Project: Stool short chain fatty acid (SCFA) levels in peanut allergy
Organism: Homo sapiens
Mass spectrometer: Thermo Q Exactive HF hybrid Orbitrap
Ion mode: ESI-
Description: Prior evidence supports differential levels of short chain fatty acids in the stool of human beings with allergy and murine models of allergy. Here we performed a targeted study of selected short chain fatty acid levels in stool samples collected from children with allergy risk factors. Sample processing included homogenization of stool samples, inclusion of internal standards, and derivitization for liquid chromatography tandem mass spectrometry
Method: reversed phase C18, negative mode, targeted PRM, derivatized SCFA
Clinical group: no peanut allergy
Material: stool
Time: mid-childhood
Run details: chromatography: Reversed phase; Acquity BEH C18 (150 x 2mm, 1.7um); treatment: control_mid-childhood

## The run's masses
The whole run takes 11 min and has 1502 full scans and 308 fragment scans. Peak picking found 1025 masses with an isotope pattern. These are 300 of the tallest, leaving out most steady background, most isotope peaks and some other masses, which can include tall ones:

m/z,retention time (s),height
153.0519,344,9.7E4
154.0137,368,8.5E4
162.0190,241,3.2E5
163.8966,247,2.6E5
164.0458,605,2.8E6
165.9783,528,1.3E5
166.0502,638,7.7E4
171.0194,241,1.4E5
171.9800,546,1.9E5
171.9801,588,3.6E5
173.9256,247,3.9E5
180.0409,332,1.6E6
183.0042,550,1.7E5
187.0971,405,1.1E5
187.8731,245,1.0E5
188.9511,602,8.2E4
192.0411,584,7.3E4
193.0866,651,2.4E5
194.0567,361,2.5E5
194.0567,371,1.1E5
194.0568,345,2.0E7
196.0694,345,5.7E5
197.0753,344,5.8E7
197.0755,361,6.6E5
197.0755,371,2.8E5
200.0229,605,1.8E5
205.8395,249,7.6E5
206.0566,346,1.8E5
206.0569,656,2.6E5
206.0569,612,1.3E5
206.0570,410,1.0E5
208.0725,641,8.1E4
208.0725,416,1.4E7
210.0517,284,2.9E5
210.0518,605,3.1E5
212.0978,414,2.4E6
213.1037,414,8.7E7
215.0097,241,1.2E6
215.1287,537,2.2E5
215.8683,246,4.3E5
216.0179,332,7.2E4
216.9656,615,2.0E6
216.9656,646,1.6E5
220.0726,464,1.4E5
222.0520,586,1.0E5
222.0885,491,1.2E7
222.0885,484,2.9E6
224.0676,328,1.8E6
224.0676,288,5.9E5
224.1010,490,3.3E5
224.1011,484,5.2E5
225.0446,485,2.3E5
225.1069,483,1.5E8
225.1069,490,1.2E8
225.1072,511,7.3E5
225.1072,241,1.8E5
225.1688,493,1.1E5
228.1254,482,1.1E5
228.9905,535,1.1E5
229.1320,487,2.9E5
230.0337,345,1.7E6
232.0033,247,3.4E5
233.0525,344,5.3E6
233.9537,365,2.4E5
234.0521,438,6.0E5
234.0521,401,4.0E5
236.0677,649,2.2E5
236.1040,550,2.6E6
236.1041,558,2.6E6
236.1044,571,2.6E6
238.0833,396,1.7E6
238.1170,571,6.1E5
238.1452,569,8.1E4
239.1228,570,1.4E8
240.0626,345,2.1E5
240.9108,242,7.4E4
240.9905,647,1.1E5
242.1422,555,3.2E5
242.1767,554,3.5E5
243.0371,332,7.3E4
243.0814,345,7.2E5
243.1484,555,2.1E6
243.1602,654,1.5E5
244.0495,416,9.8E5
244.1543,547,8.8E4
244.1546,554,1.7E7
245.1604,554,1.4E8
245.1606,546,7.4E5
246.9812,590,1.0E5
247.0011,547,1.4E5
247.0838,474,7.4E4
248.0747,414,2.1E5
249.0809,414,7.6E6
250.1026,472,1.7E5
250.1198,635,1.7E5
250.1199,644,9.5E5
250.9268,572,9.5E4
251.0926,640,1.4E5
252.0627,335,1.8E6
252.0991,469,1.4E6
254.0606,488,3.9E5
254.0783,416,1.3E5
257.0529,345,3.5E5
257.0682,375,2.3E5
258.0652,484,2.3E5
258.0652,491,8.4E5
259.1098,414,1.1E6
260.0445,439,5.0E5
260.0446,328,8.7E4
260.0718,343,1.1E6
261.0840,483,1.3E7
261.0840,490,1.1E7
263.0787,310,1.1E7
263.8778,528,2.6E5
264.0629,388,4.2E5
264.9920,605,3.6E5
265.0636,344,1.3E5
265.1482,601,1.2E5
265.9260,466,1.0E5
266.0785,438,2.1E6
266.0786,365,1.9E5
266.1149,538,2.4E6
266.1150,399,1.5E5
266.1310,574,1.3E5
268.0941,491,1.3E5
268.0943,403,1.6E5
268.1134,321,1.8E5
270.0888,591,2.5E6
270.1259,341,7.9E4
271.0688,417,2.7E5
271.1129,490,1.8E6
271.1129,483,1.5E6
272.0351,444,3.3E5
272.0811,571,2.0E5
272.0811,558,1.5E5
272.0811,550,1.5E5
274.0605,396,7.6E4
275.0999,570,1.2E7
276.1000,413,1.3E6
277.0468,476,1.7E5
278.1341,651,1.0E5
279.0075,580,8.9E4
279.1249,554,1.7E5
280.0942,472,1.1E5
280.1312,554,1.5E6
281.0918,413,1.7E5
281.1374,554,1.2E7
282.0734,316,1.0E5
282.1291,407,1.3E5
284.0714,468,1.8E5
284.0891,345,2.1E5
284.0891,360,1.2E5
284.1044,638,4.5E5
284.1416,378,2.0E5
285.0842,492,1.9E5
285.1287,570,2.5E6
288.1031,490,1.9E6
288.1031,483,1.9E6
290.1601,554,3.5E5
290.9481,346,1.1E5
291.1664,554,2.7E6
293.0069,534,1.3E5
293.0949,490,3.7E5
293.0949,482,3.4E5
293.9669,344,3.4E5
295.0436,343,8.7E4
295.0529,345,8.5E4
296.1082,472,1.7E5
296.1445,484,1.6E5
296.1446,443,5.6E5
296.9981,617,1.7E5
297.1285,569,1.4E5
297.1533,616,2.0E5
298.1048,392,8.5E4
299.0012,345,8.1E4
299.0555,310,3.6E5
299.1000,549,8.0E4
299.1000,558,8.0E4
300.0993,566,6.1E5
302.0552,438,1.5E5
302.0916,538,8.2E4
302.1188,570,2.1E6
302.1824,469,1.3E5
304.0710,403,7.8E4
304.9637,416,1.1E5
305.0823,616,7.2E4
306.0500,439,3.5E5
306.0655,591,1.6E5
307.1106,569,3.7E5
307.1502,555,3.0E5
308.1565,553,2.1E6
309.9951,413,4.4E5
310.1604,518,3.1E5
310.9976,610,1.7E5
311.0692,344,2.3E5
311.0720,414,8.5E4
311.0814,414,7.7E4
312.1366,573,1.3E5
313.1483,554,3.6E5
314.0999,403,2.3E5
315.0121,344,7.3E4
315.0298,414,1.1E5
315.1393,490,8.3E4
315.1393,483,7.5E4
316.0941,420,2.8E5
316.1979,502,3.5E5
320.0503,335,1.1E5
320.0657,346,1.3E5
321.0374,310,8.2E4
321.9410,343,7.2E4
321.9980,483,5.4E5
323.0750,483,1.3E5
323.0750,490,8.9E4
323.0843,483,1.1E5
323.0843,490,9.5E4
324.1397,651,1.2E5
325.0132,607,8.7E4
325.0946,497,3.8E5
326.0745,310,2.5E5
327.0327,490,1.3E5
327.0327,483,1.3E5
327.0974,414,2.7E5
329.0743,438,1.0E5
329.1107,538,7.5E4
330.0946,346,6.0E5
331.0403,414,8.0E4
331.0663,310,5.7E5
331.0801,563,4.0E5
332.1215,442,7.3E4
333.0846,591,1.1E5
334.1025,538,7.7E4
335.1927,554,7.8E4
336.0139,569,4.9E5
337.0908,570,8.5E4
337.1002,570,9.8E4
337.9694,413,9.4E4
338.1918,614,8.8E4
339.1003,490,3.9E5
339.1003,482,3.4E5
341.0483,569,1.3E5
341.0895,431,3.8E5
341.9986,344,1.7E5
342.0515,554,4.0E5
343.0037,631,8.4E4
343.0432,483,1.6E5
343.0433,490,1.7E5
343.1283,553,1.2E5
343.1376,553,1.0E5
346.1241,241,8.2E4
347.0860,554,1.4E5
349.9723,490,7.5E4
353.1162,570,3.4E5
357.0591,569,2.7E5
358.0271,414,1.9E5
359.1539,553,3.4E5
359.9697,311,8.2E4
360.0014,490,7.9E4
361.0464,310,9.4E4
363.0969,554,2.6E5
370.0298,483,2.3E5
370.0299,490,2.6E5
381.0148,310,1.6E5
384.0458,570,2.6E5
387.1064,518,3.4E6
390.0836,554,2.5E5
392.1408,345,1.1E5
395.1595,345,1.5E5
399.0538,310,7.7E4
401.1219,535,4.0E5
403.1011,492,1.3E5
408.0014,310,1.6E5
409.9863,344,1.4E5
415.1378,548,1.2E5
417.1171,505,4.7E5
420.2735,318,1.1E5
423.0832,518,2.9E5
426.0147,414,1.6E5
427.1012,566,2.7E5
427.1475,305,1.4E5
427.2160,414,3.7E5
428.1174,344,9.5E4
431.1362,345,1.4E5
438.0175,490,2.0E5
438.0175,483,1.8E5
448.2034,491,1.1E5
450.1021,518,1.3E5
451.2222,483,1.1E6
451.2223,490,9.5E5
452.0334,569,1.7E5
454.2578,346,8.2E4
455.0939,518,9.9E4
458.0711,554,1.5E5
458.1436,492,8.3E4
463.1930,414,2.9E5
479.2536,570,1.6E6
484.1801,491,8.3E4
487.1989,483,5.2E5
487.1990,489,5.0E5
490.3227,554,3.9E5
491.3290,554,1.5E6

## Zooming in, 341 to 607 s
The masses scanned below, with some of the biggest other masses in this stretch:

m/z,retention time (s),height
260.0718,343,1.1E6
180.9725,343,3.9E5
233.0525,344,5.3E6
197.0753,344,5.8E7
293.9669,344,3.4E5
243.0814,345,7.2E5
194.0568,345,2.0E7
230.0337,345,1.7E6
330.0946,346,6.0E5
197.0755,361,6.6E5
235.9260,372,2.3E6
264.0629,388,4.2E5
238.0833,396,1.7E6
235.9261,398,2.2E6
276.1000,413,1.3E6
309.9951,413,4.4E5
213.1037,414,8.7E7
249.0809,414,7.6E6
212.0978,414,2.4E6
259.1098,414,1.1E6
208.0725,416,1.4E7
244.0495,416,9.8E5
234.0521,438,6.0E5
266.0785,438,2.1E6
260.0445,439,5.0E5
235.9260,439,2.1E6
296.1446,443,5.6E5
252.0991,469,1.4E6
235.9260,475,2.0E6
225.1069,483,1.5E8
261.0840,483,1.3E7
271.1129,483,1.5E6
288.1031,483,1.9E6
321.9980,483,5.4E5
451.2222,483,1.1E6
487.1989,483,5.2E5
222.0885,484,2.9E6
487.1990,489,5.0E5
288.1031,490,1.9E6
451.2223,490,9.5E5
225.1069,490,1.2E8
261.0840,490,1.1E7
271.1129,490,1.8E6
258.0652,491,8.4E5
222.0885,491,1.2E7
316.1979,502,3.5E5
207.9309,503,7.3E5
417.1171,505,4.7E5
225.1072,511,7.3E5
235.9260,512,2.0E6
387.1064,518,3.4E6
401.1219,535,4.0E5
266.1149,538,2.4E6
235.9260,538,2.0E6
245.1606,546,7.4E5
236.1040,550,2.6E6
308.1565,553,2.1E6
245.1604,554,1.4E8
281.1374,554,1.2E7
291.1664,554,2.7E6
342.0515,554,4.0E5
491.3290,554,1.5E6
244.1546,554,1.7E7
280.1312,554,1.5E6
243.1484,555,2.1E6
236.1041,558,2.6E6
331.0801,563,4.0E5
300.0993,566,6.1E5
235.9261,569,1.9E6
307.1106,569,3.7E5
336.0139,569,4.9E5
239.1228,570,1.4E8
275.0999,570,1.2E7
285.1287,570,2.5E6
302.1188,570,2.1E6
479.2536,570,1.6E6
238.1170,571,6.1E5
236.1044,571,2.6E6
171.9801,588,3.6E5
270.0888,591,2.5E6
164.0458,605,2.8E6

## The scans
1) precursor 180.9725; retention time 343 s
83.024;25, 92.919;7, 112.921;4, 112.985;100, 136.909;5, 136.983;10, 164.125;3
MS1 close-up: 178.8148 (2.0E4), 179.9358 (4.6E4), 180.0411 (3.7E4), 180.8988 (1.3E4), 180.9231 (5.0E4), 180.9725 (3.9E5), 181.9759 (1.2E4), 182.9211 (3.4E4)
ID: Reads as inorganic or metal-containing ion. Estimated probability 0.80.

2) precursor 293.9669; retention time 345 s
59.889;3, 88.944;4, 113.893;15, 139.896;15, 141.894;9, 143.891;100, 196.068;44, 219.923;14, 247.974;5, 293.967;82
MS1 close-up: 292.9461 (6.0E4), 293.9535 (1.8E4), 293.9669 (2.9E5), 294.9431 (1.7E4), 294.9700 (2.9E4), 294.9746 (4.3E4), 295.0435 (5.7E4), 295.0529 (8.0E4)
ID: Reads as inorganic or metal-containing ion. Estimated probability 0.80.

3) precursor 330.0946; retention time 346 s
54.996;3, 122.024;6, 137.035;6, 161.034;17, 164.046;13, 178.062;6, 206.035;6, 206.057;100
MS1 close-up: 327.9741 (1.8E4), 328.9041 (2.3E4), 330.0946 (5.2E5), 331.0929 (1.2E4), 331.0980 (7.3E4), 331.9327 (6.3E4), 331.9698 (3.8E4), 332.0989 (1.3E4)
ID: Ion formula probably C12H16N3O8-. This scan alone may not settle the call. Estimated probability 0.73.

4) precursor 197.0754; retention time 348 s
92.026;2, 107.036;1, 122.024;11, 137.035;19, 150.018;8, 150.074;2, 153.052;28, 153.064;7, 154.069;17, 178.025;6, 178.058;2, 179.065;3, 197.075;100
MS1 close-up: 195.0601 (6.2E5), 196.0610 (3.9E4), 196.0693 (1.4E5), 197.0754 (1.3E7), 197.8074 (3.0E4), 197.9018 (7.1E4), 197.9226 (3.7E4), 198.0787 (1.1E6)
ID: Precursor loses HNCO to 154.069. No formula scored well. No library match.

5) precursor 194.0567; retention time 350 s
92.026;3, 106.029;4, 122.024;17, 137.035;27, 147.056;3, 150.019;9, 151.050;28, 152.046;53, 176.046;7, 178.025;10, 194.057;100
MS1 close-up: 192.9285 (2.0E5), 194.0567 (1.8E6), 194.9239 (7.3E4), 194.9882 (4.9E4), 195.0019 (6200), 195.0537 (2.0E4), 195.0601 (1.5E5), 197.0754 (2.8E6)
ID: Precursor loses H2O to 176.046, C2H2O to 152.046, HNCO to 151.050. Tentatively N'-(4-nitrophenyl)acetohydrazide, CC(=O)NNc1ccc([N+](=O)[O-])cc1 or a related isomer (C8H9N3O3, [M-H]-). Estimated probability 0.51.
Candidates for C8H9N3O3 [M-H]-, with the chance of each:
  33% N'-(4-nitrophenyl)acetohydrazide, CC(=O)NNc1ccc([N+](=O)[O-])cc1
  67% something else

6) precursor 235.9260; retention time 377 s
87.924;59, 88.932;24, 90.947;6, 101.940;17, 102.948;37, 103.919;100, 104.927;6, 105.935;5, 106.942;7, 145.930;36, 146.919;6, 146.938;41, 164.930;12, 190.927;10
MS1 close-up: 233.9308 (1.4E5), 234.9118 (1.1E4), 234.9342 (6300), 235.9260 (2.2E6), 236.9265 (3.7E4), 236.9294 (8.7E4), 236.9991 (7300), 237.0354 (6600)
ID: Reads as inorganic or metal-containing ion. Estimated probability 0.80.

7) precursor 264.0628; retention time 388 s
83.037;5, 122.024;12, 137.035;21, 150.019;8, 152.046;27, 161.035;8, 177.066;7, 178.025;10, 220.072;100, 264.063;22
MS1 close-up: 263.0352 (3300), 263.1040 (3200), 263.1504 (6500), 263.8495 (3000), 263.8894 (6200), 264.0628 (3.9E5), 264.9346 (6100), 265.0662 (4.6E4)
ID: Precursor loses CO2 to 220.072. C11H10N3O5-; most likely C11H11N3O5 as [M-H]-. No structure assigned. Estimated probability 0.89.

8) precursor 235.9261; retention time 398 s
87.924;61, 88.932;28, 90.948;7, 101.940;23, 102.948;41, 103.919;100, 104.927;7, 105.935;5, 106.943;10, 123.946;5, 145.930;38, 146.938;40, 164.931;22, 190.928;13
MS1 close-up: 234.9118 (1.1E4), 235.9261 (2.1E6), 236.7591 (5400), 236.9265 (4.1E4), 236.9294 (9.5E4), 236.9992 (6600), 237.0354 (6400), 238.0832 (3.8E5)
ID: Reads as inorganic or metal-containing ion. Estimated probability 0.80.

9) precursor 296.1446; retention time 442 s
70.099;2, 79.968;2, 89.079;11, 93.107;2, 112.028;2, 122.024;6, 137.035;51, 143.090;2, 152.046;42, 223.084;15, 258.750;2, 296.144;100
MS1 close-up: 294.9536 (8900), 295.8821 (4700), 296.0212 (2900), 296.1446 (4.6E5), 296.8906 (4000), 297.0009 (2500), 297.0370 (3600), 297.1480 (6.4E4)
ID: No formula scored well. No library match.

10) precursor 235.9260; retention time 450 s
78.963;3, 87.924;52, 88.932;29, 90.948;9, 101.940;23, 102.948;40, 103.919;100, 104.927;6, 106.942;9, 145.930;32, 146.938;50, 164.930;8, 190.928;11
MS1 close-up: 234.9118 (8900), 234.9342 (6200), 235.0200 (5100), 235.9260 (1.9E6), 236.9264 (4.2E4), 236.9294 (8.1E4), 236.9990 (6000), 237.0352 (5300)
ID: Reads as inorganic or metal-containing ion. Estimated probability 0.80.

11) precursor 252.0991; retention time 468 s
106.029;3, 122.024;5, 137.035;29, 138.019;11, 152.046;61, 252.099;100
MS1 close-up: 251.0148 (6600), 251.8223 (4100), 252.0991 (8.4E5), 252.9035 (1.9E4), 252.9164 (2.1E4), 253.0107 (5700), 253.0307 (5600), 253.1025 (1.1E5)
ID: Ion formula probably C11H14N3O4-. Estimated probability 0.51.
Candidates for C11H15N3O4 [M-H]-, with the chance of each:
  18% tert-butyl N-(4-nitroanilino)carbamate, CC(C)(C)OC(=O)NNc1ccc([N+](=O)[O-])cc1
  82% something else

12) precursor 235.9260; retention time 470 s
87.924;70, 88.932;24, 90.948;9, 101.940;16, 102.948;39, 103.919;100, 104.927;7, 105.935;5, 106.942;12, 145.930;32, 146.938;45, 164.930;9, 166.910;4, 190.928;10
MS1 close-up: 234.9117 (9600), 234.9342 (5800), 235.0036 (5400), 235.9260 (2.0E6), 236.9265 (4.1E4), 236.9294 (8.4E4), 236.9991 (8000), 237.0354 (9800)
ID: Reads as inorganic or metal-containing ion. Estimated probability 0.80.

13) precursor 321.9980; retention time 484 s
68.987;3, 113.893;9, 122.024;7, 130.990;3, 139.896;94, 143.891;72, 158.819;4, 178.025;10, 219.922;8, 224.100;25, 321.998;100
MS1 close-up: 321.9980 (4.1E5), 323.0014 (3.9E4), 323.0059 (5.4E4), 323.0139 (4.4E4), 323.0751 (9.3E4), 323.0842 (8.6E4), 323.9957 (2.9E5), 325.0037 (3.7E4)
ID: Reads as inorganic or metal-containing ion. Estimated probability 0.80.

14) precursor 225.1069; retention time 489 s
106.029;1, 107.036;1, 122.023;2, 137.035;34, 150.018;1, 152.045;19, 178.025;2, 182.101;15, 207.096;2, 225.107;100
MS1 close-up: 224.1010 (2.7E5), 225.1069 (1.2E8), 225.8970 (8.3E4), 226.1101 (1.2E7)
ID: Precursor loses HNCO to 182.101. No formula scored well. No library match.

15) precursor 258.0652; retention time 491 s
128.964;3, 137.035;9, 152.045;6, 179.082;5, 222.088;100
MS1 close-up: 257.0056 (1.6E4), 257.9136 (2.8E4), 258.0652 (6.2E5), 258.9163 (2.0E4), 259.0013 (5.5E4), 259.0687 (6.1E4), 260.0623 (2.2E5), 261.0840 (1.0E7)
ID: Precursor loses HCl to 222.088. C10H13ClN3O3-; most likely C10H13N3O3 as [M+Cl]-. No structure assigned. This ion alone may not settle the call. Estimated probability 0.90.

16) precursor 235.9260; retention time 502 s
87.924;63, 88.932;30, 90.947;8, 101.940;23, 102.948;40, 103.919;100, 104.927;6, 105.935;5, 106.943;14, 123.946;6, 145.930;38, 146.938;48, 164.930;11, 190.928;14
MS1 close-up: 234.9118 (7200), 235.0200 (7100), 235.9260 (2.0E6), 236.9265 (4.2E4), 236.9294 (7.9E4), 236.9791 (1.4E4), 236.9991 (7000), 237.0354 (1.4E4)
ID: Reads as inorganic or metal-containing ion. Estimated probability 0.80.

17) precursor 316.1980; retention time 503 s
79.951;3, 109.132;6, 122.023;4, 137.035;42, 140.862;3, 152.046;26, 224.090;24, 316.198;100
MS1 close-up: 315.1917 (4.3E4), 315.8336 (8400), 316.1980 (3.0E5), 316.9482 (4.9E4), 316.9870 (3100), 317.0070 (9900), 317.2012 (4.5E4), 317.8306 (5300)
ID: No formula scored well. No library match.

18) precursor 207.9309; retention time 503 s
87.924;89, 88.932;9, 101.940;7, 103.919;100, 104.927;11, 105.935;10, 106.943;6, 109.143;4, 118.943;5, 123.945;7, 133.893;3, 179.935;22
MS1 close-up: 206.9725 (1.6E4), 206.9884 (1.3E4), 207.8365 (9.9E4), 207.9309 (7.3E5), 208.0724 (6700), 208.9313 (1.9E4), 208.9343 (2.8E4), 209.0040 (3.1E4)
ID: Reads as inorganic or metal-containing ion. Estimated probability 0.80.

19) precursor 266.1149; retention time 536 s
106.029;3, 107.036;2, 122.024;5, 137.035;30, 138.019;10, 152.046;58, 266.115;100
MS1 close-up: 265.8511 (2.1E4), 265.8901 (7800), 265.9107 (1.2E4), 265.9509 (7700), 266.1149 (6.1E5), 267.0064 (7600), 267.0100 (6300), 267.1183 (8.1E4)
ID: No formula scored well. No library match.

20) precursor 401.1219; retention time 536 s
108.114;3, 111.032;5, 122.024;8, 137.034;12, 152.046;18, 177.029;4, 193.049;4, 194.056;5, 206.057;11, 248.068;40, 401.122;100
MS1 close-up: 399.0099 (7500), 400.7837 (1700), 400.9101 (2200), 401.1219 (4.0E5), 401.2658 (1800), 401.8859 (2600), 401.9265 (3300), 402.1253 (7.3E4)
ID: Ion formula probably C17H17N6O6-. Estimated probability 0.89.

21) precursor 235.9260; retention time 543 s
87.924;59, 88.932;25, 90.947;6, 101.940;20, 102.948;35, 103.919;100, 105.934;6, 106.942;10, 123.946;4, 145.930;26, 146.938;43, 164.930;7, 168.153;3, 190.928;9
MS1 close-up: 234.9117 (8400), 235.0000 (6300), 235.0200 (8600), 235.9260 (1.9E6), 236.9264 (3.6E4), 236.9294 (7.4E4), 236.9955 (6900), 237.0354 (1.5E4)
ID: Reads as inorganic or metal-containing ion. Estimated probability 0.80.

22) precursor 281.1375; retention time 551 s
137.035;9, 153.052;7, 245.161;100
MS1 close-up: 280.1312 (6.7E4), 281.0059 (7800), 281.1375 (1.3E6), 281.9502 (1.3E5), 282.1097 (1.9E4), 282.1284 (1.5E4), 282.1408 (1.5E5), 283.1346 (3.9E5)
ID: Precursor loses HCl to 245.161. No formula scored well. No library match.

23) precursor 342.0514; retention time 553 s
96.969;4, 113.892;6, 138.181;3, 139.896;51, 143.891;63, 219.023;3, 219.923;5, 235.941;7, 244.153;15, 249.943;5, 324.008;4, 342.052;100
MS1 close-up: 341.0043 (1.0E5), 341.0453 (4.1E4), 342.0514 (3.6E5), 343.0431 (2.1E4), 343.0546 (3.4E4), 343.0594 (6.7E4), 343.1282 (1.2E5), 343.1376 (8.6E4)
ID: Reads as inorganic or metal-containing ion. Estimated probability 0.80.

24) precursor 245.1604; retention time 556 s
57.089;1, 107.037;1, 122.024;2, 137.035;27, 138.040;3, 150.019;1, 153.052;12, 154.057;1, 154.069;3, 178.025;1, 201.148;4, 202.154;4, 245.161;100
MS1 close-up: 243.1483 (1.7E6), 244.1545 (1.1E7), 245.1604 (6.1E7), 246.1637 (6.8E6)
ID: Precursor loses HNCO to 202.154. No formula scored well. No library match.

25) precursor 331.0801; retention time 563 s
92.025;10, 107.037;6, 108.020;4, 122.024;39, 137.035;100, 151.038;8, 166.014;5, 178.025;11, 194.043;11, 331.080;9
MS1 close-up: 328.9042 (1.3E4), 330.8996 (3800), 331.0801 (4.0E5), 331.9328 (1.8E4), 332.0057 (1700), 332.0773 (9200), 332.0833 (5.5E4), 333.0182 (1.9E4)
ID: [M-H]- of C13H12N6O5, probably 1,3-bis(4-nitroanilino)urea, O=C(NNc1ccc([N+](=O)[O-])cc1)NNc1ccc([N+](=O)[O-])cc1. Estimated probability 0.72.
Candidates for C13H12N6O5 [M-H]-, with the chance of each:
  72% 1,3-bis(4-nitroanilino)urea, O=C(NNc1ccc([N+](=O)[O-])cc1)NNc1ccc([N+](=O)[O-])cc1
  28% something else

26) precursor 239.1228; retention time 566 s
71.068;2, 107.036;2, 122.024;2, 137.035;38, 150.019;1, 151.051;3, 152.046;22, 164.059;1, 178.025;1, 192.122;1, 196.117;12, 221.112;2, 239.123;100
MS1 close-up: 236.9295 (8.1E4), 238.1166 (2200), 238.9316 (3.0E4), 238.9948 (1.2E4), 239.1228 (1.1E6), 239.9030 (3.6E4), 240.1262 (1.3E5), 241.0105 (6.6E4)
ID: Precursor loses HNCO to 196.117. No formula scored well. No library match.

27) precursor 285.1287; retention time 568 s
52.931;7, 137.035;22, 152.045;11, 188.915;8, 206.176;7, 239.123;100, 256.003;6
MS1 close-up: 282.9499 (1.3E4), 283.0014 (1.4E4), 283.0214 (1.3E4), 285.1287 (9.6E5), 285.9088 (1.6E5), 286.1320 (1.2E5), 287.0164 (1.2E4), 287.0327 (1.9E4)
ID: Precursor loses CH2O2 to 239.123. No formula scored well. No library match.

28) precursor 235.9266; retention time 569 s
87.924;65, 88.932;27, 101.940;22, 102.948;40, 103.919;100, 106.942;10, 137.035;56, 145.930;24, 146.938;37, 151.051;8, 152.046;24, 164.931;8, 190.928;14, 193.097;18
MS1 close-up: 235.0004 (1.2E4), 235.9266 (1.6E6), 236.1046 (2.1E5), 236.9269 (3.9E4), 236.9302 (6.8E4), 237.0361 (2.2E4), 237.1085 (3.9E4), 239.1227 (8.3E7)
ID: Reads as inorganic or metal-containing ion. Estimated probability 0.80.

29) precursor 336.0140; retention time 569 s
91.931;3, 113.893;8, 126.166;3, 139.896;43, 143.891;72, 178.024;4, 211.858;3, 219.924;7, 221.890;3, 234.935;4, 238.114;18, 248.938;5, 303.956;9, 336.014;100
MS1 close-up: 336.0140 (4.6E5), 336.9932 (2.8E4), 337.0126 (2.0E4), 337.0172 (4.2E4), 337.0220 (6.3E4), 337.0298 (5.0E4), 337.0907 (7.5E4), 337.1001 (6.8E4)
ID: Reads as inorganic or metal-containing ion. Estimated probability 0.80.

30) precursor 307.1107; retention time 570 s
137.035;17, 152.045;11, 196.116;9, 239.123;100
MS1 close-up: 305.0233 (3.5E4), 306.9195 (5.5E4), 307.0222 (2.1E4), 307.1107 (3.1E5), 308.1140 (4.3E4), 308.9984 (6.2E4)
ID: No formula scored well. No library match.

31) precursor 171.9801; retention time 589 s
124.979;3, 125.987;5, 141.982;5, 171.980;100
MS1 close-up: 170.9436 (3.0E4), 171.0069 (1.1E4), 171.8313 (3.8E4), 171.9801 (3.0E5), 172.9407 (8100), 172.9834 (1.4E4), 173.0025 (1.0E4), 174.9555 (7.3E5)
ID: C6H3ClNO3-; most likely C6H4ClNO3 as [M-H]-. No structure assigned.

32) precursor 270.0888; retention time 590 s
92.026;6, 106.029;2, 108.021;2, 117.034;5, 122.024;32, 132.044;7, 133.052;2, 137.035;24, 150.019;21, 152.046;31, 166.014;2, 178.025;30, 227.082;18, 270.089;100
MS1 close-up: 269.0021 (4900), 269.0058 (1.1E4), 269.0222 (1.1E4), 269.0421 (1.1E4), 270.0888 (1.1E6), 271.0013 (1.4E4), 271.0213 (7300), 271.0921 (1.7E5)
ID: Precursor loses HNCO to 227.082. [M-H]- of C14H13N3O3, probably N'-(4-nitrophenyl)-2-phenylacetohydrazide, O=C(Cc1ccccc1)NNc1ccc([N+](=O)[O-])cc1. Estimated probability 0.74.
Candidates for C14H13N3O3 [M-H]-, with the chance of each:
  74% N'-(4-nitrophenyl)-2-phenylacetohydrazide, O=C(Cc1ccccc1)NNc1ccc([N+](=O)[O-])cc1
  26% something else

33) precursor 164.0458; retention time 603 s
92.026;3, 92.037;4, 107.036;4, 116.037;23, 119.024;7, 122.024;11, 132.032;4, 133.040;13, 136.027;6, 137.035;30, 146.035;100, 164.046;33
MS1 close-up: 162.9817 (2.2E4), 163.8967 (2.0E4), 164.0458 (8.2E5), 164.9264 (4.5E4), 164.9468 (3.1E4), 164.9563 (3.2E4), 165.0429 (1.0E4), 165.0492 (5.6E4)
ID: Precursor loses H2O to 146.035. Ion formula probably C7H6N3O2-. Estimated probability 0.83.

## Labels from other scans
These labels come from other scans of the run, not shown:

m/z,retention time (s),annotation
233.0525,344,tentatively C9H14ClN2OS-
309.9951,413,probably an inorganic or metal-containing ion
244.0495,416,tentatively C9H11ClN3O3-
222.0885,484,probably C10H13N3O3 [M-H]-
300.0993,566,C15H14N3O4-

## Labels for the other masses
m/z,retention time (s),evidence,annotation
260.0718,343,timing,probably [M+NO3]- of the molecule that gives 233.0525 (tentatively C9H14N2OS)
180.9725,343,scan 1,probably an inorganic or metal-containing ion
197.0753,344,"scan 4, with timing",probably [M-H]- of the molecule that gives 233.0525 (tentatively C9H14N2OS)
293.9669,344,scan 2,probably an inorganic or metal-containing ion
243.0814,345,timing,probably [M+HCOO]- of the molecule that gives 233.0525 (tentatively C9H14N2OS)
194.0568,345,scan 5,"tentatively N'-(4-nitrophenyl)acetohydrazide or an isomer, C8H9N3O3 [M-H]-"
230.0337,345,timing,probably [M+Cl]- of the molecule that gives 194.0568 (tentatively N'-(4-nitrophenyl)acetohydrazide or an isomer)
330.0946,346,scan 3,tentatively C12H16N3O8-
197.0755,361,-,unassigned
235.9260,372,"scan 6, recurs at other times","probably an inorganic or metal-containing ion (perhaps background, or a peak's tail)"
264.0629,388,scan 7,probably C11H11N3O5 [M-H]-
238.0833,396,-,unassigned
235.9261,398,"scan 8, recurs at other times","probably an inorganic or metal-containing ion (perhaps background, or a peak's tail)"
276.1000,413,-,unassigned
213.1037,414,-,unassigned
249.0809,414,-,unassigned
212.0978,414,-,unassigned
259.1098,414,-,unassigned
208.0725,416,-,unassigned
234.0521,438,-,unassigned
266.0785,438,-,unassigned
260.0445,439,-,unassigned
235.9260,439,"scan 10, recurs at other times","probably an inorganic or metal-containing ion (perhaps background, or a peak's tail)"
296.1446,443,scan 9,unassigned
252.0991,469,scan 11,tentatively C11H14N3O4-
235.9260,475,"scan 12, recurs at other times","probably an inorganic or metal-containing ion (perhaps background, or a peak's tail)"
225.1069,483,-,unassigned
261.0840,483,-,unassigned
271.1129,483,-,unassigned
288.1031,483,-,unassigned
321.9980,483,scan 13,probably an inorganic or metal-containing ion
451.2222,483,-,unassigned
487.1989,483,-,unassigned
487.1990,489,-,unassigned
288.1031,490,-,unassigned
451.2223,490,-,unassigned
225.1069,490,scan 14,unassigned
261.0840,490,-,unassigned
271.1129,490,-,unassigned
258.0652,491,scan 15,probably C10H13N3O3 [M+Cl]-
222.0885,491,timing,probably [M-H]- of the molecule that gives 258.0652 (C10H13N3O3)
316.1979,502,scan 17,unassigned
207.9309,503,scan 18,probably an inorganic or metal-containing ion
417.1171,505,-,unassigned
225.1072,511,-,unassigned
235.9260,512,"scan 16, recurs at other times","probably an inorganic or metal-containing ion (perhaps background, or a peak's tail)"
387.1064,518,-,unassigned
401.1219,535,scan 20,tentatively C17H17N6O6-
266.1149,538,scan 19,unassigned
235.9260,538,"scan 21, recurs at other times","probably an inorganic or metal-containing ion (perhaps background, or a peak's tail)"
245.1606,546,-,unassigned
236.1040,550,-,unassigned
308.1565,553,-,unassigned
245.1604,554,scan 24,unassigned
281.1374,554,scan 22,unassigned
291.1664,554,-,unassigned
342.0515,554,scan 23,probably an inorganic or metal-containing ion
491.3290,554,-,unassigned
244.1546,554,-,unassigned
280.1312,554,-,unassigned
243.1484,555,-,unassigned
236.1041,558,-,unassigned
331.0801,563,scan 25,"likely 1,3-bis(4-nitroanilino)urea, C13H12N6O5 [M-H]-"
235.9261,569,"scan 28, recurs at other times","probably an inorganic or metal-containing ion (perhaps background, or a peak's tail)"
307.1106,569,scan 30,unassigned
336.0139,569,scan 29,probably an inorganic or metal-containing ion
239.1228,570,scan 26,unassigned
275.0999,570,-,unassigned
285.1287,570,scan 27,unassigned
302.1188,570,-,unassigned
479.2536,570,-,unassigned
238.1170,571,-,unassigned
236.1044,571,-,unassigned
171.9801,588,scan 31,probably C6H4ClNO3 [M-H]-
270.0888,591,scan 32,"likely N'-(4-nitrophenyl)-2-phenylacetohydrazide, C14H13N3O3 [M-H]-"
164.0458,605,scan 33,tentatively C7H6N3O2-

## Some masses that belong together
- At 344 s, 4 masses probably come from one molecule, C9H14N2OS: 233.0525 [M+Cl]-, 197.0753 [M-H]-, 243.0814 [M+HCOO]- and 260.0718 [M+NO3]-.
- At 345 s, 2 masses probably come from one molecule, tentatively N'-(4-nitrophenyl)acetohydrazide or an isomer (C8H9N3O3): 194.0568 [M-H]- and 230.0337 [M+Cl]-.
- At 491 s, 2 masses probably come from one molecule, C10H13N3O3: 258.0652 [M+Cl]- and 222.0885 [M-H]-.